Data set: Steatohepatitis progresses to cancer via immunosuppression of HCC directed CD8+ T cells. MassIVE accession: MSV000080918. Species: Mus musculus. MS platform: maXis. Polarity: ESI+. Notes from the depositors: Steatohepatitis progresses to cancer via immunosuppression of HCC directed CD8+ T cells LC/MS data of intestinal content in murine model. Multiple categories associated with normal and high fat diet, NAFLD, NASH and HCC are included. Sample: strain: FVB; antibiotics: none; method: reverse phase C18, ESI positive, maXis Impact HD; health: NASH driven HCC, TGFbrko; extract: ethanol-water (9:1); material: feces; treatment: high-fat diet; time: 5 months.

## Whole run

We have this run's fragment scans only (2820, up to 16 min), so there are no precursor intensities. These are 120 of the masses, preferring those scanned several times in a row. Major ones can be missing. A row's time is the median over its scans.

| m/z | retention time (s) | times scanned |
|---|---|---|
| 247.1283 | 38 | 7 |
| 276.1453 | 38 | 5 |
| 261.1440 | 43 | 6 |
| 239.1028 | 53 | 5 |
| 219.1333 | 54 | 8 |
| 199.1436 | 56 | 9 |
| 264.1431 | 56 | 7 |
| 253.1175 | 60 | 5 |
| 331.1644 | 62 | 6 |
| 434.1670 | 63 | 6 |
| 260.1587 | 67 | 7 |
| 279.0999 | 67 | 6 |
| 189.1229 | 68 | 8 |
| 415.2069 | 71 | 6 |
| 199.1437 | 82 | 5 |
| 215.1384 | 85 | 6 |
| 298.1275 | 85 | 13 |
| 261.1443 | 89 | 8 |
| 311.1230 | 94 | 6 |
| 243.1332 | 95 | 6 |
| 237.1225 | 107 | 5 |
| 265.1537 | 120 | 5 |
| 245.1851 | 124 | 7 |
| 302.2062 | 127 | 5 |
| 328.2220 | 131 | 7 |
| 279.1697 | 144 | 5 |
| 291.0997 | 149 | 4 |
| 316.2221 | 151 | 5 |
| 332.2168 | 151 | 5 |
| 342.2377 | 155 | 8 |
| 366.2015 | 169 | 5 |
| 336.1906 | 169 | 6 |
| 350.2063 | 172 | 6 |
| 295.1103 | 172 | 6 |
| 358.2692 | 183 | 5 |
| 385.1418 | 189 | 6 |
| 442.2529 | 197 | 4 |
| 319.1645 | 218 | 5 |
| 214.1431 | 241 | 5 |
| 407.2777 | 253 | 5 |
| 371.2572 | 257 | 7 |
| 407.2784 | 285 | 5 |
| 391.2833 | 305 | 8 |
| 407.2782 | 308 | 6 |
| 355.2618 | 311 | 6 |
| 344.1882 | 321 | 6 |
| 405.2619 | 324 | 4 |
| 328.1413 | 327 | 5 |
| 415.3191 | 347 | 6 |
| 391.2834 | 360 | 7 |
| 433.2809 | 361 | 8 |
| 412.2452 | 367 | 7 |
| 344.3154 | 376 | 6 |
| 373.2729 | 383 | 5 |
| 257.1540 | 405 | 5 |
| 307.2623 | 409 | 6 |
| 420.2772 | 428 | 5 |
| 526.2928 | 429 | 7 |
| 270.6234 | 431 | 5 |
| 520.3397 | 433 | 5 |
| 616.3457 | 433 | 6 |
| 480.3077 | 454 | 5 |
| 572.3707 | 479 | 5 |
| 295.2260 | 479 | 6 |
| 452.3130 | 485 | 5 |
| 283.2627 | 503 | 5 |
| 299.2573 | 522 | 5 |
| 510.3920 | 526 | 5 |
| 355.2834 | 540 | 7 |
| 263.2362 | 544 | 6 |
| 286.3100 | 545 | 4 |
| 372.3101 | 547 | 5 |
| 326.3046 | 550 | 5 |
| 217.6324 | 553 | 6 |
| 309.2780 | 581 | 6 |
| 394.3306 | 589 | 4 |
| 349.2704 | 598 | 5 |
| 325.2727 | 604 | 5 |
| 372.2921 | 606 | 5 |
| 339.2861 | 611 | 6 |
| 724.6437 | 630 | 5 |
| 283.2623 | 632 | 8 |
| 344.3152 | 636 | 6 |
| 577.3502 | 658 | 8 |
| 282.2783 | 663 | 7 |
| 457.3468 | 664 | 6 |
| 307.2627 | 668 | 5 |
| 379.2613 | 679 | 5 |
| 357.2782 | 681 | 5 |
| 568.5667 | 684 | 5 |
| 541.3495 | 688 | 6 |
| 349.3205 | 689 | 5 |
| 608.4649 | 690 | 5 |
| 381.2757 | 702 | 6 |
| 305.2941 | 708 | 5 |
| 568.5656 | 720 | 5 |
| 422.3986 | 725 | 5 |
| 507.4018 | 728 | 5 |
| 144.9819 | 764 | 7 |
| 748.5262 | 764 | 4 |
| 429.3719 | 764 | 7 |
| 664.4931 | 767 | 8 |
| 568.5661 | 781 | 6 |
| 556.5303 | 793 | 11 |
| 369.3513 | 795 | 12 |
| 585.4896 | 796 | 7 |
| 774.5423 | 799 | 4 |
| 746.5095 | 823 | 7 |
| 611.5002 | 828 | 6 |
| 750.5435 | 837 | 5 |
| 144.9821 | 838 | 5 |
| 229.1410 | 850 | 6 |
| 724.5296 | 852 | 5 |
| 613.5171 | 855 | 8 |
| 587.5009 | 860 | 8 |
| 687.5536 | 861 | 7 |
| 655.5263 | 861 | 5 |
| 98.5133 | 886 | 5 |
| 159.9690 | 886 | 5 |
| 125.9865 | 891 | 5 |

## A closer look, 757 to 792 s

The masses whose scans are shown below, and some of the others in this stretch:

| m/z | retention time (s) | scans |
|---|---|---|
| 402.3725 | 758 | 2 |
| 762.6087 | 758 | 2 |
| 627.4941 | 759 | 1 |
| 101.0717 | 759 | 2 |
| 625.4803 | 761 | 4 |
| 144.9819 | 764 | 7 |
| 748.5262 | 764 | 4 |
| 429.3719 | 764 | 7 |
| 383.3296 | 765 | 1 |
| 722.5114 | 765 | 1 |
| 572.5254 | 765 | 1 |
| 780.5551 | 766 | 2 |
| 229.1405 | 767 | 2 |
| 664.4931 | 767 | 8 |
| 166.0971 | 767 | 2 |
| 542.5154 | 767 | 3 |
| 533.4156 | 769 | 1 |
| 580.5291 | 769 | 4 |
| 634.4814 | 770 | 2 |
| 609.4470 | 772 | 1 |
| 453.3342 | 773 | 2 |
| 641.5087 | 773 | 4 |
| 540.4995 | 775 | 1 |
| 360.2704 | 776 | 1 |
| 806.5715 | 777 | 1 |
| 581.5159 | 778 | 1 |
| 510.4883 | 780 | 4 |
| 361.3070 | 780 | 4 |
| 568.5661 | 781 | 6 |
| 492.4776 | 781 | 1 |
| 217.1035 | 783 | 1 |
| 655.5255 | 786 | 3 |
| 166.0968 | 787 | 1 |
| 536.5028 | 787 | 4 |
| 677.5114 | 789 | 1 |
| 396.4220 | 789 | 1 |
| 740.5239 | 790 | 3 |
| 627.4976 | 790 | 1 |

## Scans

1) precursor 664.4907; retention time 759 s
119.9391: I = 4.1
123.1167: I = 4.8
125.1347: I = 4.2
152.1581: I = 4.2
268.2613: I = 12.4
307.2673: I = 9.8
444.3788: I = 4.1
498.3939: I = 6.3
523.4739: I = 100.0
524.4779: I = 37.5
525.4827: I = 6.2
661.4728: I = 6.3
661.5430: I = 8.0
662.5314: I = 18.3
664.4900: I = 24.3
Lipid: PE 30:0 (C35H70NO8P, [M+H]+).
Peak assignments:
  123.1167 C9H15+
  523.4739 C33H63O4+
  664.4900 C35H71NO8P+ (precursor)

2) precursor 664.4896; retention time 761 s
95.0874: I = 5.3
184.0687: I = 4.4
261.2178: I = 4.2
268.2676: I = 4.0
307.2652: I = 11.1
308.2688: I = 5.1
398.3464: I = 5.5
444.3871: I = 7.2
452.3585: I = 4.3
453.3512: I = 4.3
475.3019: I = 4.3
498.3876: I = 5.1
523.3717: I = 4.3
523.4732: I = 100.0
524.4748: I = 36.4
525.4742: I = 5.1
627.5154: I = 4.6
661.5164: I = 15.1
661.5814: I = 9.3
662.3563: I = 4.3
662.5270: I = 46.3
Fragments are those of a phosphatidylethanolamine. Mass fits PE 30:0, C35H70NO8P, as [M+H]+.
Peak assignments:
  307.2652 C20H35O2+
  523.4732 C33H63O4+

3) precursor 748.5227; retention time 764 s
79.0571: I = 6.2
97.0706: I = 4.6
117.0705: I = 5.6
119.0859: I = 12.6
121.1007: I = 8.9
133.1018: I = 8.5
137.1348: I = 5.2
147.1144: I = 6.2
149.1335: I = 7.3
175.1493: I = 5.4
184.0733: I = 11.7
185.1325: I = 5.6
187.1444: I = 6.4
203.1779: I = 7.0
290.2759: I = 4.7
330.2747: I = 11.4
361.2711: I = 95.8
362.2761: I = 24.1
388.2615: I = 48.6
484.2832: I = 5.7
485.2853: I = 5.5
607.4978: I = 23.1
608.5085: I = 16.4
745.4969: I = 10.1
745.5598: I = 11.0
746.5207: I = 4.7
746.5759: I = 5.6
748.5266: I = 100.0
Composition C43H75NO7P+; not identified further.

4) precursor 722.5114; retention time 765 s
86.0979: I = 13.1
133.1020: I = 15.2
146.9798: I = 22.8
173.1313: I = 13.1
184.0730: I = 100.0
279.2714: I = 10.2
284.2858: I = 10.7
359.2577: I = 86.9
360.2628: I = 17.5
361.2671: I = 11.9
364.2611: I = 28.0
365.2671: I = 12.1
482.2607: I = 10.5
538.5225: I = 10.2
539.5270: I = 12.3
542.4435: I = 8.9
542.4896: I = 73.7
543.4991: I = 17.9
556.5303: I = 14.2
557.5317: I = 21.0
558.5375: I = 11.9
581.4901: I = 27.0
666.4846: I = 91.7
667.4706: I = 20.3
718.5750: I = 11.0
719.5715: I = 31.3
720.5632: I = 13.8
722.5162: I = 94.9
Composition C41H73NO7P+; not identified further.
Peak assignments:
  133.1020 C10H13+
  184.0730 C5H15NO4P+
  359.2577 C23H35O3+
  364.2611 C18H39NO4P+
  538.5225 C34H68NO3+
  557.5317 C38H69O2+
  558.5375 C38H70O2+•
  666.4846 C38H69NO6P+ (loss of C3H4O)
  667.4706 C38H68O7P+ (loss of C3H5N)
  722.5162 C41H73NO7P+ (precursor)

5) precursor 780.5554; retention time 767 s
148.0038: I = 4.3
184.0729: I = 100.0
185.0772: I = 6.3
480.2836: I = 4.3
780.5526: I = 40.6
Fragments are those of a phosphatidylcholine. Mass fits PC 36:5, C44H78NO8P, as [M+H]+. Sum composition; the individual chains are not resolved.
Peak assignments:
  184.0729 C5H15NO4P+
  780.5526 C44H79NO8P+ (precursor)

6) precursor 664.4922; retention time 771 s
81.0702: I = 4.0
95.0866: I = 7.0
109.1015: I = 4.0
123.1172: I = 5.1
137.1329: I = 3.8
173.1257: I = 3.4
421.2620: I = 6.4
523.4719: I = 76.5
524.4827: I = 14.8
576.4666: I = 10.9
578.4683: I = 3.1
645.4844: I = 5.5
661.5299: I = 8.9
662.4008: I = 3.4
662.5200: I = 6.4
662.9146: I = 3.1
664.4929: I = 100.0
phosphatidylethanolamine; PE 30:0; C35H70NO8P; [M+H]+.
Peak assignments:
  81.0702 C6H9+
  95.0866 C7H11+
  109.1015 C8H13+
  123.1172 C9H15+
  137.1329 C10H17+
  523.4719 C33H63O4+
  664.4929 C35H71NO8P+ (precursor)

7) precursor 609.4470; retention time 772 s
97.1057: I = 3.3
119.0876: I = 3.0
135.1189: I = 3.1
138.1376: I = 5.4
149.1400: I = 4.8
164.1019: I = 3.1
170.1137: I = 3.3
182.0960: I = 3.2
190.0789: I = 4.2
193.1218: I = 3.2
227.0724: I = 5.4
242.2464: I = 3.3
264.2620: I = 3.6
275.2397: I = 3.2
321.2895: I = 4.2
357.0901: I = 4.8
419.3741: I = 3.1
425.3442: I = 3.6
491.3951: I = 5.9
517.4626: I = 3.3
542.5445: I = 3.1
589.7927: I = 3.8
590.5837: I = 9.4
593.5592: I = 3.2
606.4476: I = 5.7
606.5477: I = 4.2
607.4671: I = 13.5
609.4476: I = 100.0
Small ions: 149.1400 C5H17N4O+.

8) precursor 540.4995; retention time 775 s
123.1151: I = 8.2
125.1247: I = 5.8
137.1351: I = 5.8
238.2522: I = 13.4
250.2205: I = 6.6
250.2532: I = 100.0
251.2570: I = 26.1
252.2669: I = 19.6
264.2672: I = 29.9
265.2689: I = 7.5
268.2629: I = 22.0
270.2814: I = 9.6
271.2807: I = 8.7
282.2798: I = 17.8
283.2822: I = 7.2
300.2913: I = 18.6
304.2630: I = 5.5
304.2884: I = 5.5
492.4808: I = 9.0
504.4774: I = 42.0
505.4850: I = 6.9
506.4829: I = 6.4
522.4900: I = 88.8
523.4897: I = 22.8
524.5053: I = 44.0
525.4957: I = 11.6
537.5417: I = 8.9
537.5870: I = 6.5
Composition C33H66NO4+; not identified further.
Peak assignments:
  238.2522 C16H32N+
  250.2532 C17H32N+
  268.2629 C17H34NO+
  282.2798 C18H36NO+
  300.2913 C18H38NO2+
  492.4808 C32H62NO2+ (loss of CH4O2)
  504.4774 C33H62NO2+ (loss of 2 H2O)
  522.4900 C33H64NO3+ (loss of H2O)

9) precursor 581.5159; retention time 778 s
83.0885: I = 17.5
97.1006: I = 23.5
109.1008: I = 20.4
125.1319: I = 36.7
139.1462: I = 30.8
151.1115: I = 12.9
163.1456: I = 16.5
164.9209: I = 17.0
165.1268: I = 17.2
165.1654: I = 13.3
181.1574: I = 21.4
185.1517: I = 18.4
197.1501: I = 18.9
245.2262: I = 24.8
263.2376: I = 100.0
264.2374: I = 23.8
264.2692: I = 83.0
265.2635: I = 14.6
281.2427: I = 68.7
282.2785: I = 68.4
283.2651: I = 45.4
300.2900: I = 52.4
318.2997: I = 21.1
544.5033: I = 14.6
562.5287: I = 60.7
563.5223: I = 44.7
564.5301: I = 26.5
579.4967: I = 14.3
Small ions: 125.1319 C9H17+, 109.1008 C8H13+, 97.1006 C7H13+.

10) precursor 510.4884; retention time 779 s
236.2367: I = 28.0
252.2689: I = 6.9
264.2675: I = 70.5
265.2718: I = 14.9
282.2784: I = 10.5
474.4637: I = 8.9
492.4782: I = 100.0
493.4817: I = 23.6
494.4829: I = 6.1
Level 3: Cer 32:1;O2 | C32H63NO3 | [M+H]+.
Peak assignments:
  236.2367 C16H30N+
  252.2689 C17H34N+
  282.2784 C18H36NO+
  492.4782 C32H62NO2+ (loss of H2O)

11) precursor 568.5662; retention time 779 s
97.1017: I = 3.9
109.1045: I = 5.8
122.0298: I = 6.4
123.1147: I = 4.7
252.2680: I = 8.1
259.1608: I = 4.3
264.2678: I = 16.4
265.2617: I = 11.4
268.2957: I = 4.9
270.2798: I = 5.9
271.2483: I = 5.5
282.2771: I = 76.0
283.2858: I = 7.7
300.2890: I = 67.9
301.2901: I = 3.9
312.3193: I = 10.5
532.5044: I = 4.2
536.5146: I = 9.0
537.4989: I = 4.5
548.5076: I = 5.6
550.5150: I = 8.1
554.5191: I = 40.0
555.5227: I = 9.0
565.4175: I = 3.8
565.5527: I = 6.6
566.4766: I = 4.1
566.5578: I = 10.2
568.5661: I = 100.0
Composition C36H74NO3+; not identified further. A better scan would help confirm this.

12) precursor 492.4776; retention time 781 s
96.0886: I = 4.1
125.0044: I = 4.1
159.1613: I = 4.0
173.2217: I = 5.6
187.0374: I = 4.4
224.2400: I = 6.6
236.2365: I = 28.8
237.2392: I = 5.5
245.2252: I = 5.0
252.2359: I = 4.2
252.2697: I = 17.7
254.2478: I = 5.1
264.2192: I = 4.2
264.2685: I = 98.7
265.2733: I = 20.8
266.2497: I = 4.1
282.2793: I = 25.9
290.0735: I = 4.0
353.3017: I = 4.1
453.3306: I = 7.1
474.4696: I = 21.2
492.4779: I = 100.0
Appears at about the same time as scan 10, and the two masses fit one molecule, C32H63NO3, as [M+H]+ there and [M+H-H2O]+ here. The ion is then C32H62NO2+.
Peak assignments:
  236.2365 C16H30N+
  252.2697 C17H34N+
  254.2478 C16H32NO+
  264.2685 C18H34N+
  266.2497 C17H32NO+
  282.2793 C18H36NO+
  474.4696 C32H60NO+ (loss of H2O)
  492.4779 C32H62NO2+ (precursor)

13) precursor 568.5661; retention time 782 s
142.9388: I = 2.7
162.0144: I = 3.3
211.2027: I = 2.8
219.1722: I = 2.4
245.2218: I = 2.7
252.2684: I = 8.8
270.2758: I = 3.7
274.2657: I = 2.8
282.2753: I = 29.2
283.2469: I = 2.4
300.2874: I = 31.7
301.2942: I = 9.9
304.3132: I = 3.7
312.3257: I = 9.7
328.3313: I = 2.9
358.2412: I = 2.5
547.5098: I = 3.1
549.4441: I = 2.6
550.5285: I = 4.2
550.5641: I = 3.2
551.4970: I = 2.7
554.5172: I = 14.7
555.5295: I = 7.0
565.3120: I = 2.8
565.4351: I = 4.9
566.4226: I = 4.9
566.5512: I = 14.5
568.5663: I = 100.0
Composition C36H74NO3+; not identified further.

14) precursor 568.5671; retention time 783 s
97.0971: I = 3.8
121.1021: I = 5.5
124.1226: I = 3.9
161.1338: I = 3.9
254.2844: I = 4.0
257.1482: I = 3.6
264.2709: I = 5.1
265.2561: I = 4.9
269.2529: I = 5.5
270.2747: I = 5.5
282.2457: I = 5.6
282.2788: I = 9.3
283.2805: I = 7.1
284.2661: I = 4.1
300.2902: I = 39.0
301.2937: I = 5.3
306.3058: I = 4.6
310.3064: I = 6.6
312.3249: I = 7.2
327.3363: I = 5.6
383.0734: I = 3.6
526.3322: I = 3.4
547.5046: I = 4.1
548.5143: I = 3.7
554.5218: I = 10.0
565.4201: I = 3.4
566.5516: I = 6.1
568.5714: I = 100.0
Candidate ion formulas, none certain: C36H74NO3+ 0.19. Small ions: 121.1021 C9H13+.

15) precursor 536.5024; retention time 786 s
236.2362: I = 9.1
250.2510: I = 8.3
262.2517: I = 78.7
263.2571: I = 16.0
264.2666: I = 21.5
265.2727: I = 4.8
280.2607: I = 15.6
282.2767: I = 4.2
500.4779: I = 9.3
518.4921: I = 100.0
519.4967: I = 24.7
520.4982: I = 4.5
Composition C34H66NO3+; not identified further. A better scan would help confirm this.

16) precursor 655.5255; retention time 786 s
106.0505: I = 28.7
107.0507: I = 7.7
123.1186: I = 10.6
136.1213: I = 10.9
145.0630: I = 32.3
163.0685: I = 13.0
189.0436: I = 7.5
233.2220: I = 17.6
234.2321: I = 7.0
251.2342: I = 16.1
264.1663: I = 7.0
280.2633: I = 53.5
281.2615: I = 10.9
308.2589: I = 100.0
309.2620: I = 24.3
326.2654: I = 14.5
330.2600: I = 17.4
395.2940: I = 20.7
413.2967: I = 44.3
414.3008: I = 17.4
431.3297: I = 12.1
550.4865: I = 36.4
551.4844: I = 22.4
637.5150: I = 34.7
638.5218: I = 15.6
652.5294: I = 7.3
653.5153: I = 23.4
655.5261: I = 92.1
[M+H]+ of C37H70N2O7; probably NAGlySer 15:0/17:0, CCCCCCCCCCCCCCC(=O)OC(CCCCCCCC)CCCCCCCC(=O)NCC(=O)NC(CO)C(=O)O or a near isomer.

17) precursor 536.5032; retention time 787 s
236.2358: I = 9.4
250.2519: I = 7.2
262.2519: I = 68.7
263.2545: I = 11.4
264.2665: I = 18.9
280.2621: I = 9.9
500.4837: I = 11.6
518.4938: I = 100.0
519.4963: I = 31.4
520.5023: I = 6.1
Composition C34H66NO3+; not identified further. A better scan would help confirm this.

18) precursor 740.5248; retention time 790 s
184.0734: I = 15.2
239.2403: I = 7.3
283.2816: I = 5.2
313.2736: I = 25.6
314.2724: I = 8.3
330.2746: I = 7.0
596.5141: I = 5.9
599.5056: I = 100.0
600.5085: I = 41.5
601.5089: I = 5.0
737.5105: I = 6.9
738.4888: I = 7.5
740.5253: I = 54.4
Composition C41H75NO8P+; not identified further. Class: Glycerophospholipids. A better scan would help confirm this.
Peak assignments:
  184.0734 C5H15NO4P+
  313.2736 C19H37O3+
  599.5056 C39H67O4+
  740.5253 C41H75NO8P+ (precursor)

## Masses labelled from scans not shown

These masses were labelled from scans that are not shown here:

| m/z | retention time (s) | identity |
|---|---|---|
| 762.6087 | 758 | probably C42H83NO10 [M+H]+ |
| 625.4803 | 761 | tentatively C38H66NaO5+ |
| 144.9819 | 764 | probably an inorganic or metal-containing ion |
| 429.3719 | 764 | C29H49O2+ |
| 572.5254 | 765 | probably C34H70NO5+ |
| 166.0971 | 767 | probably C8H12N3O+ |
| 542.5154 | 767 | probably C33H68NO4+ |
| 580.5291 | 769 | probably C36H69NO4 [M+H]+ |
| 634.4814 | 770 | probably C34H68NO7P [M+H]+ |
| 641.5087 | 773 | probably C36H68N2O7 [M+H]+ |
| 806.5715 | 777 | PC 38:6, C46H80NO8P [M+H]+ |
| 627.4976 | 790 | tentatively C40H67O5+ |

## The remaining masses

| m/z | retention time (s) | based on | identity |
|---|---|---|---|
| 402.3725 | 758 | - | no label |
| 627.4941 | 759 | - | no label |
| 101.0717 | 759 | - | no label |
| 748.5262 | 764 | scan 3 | probably C43H75NO7P+ |
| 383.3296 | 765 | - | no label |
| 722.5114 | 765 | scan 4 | C41H73NO7P+ |
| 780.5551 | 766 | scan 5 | PC 36:5, C44H78NO8P [M+H]+ |
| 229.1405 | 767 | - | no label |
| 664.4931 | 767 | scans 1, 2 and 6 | PE 30:0, C35H70NO8P [M+H]+ |
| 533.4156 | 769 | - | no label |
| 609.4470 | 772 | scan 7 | no label |
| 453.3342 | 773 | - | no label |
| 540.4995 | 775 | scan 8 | C33H66NO4+ |
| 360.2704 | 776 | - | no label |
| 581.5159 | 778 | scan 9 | no label |
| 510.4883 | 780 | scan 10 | Cer 32:1;O2, C32H63NO3 [M+H]+ |
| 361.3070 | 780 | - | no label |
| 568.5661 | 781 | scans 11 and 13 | probably C36H74NO3+ |
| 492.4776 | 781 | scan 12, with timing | probably [M+H-H2O]+ of the molecule that gives 510.4883 (Cer 32:1;O2) |
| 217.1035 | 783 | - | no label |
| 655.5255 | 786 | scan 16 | likely NAGlySer 15:0/17:0 or an isomer, C37H70N2O7 [M+H]+ |
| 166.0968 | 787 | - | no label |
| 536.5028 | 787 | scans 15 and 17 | probably C34H66NO3+ |
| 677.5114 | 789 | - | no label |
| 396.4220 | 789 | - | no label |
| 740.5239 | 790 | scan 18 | probably C41H75NO8P+ |

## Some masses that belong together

- At 780 s, 2 masses probably come from one molecule, Cer 32:1;O2 (C32H63NO3): 510.4883 [M+H]+ and 492.4776 [M+H-H2O]+.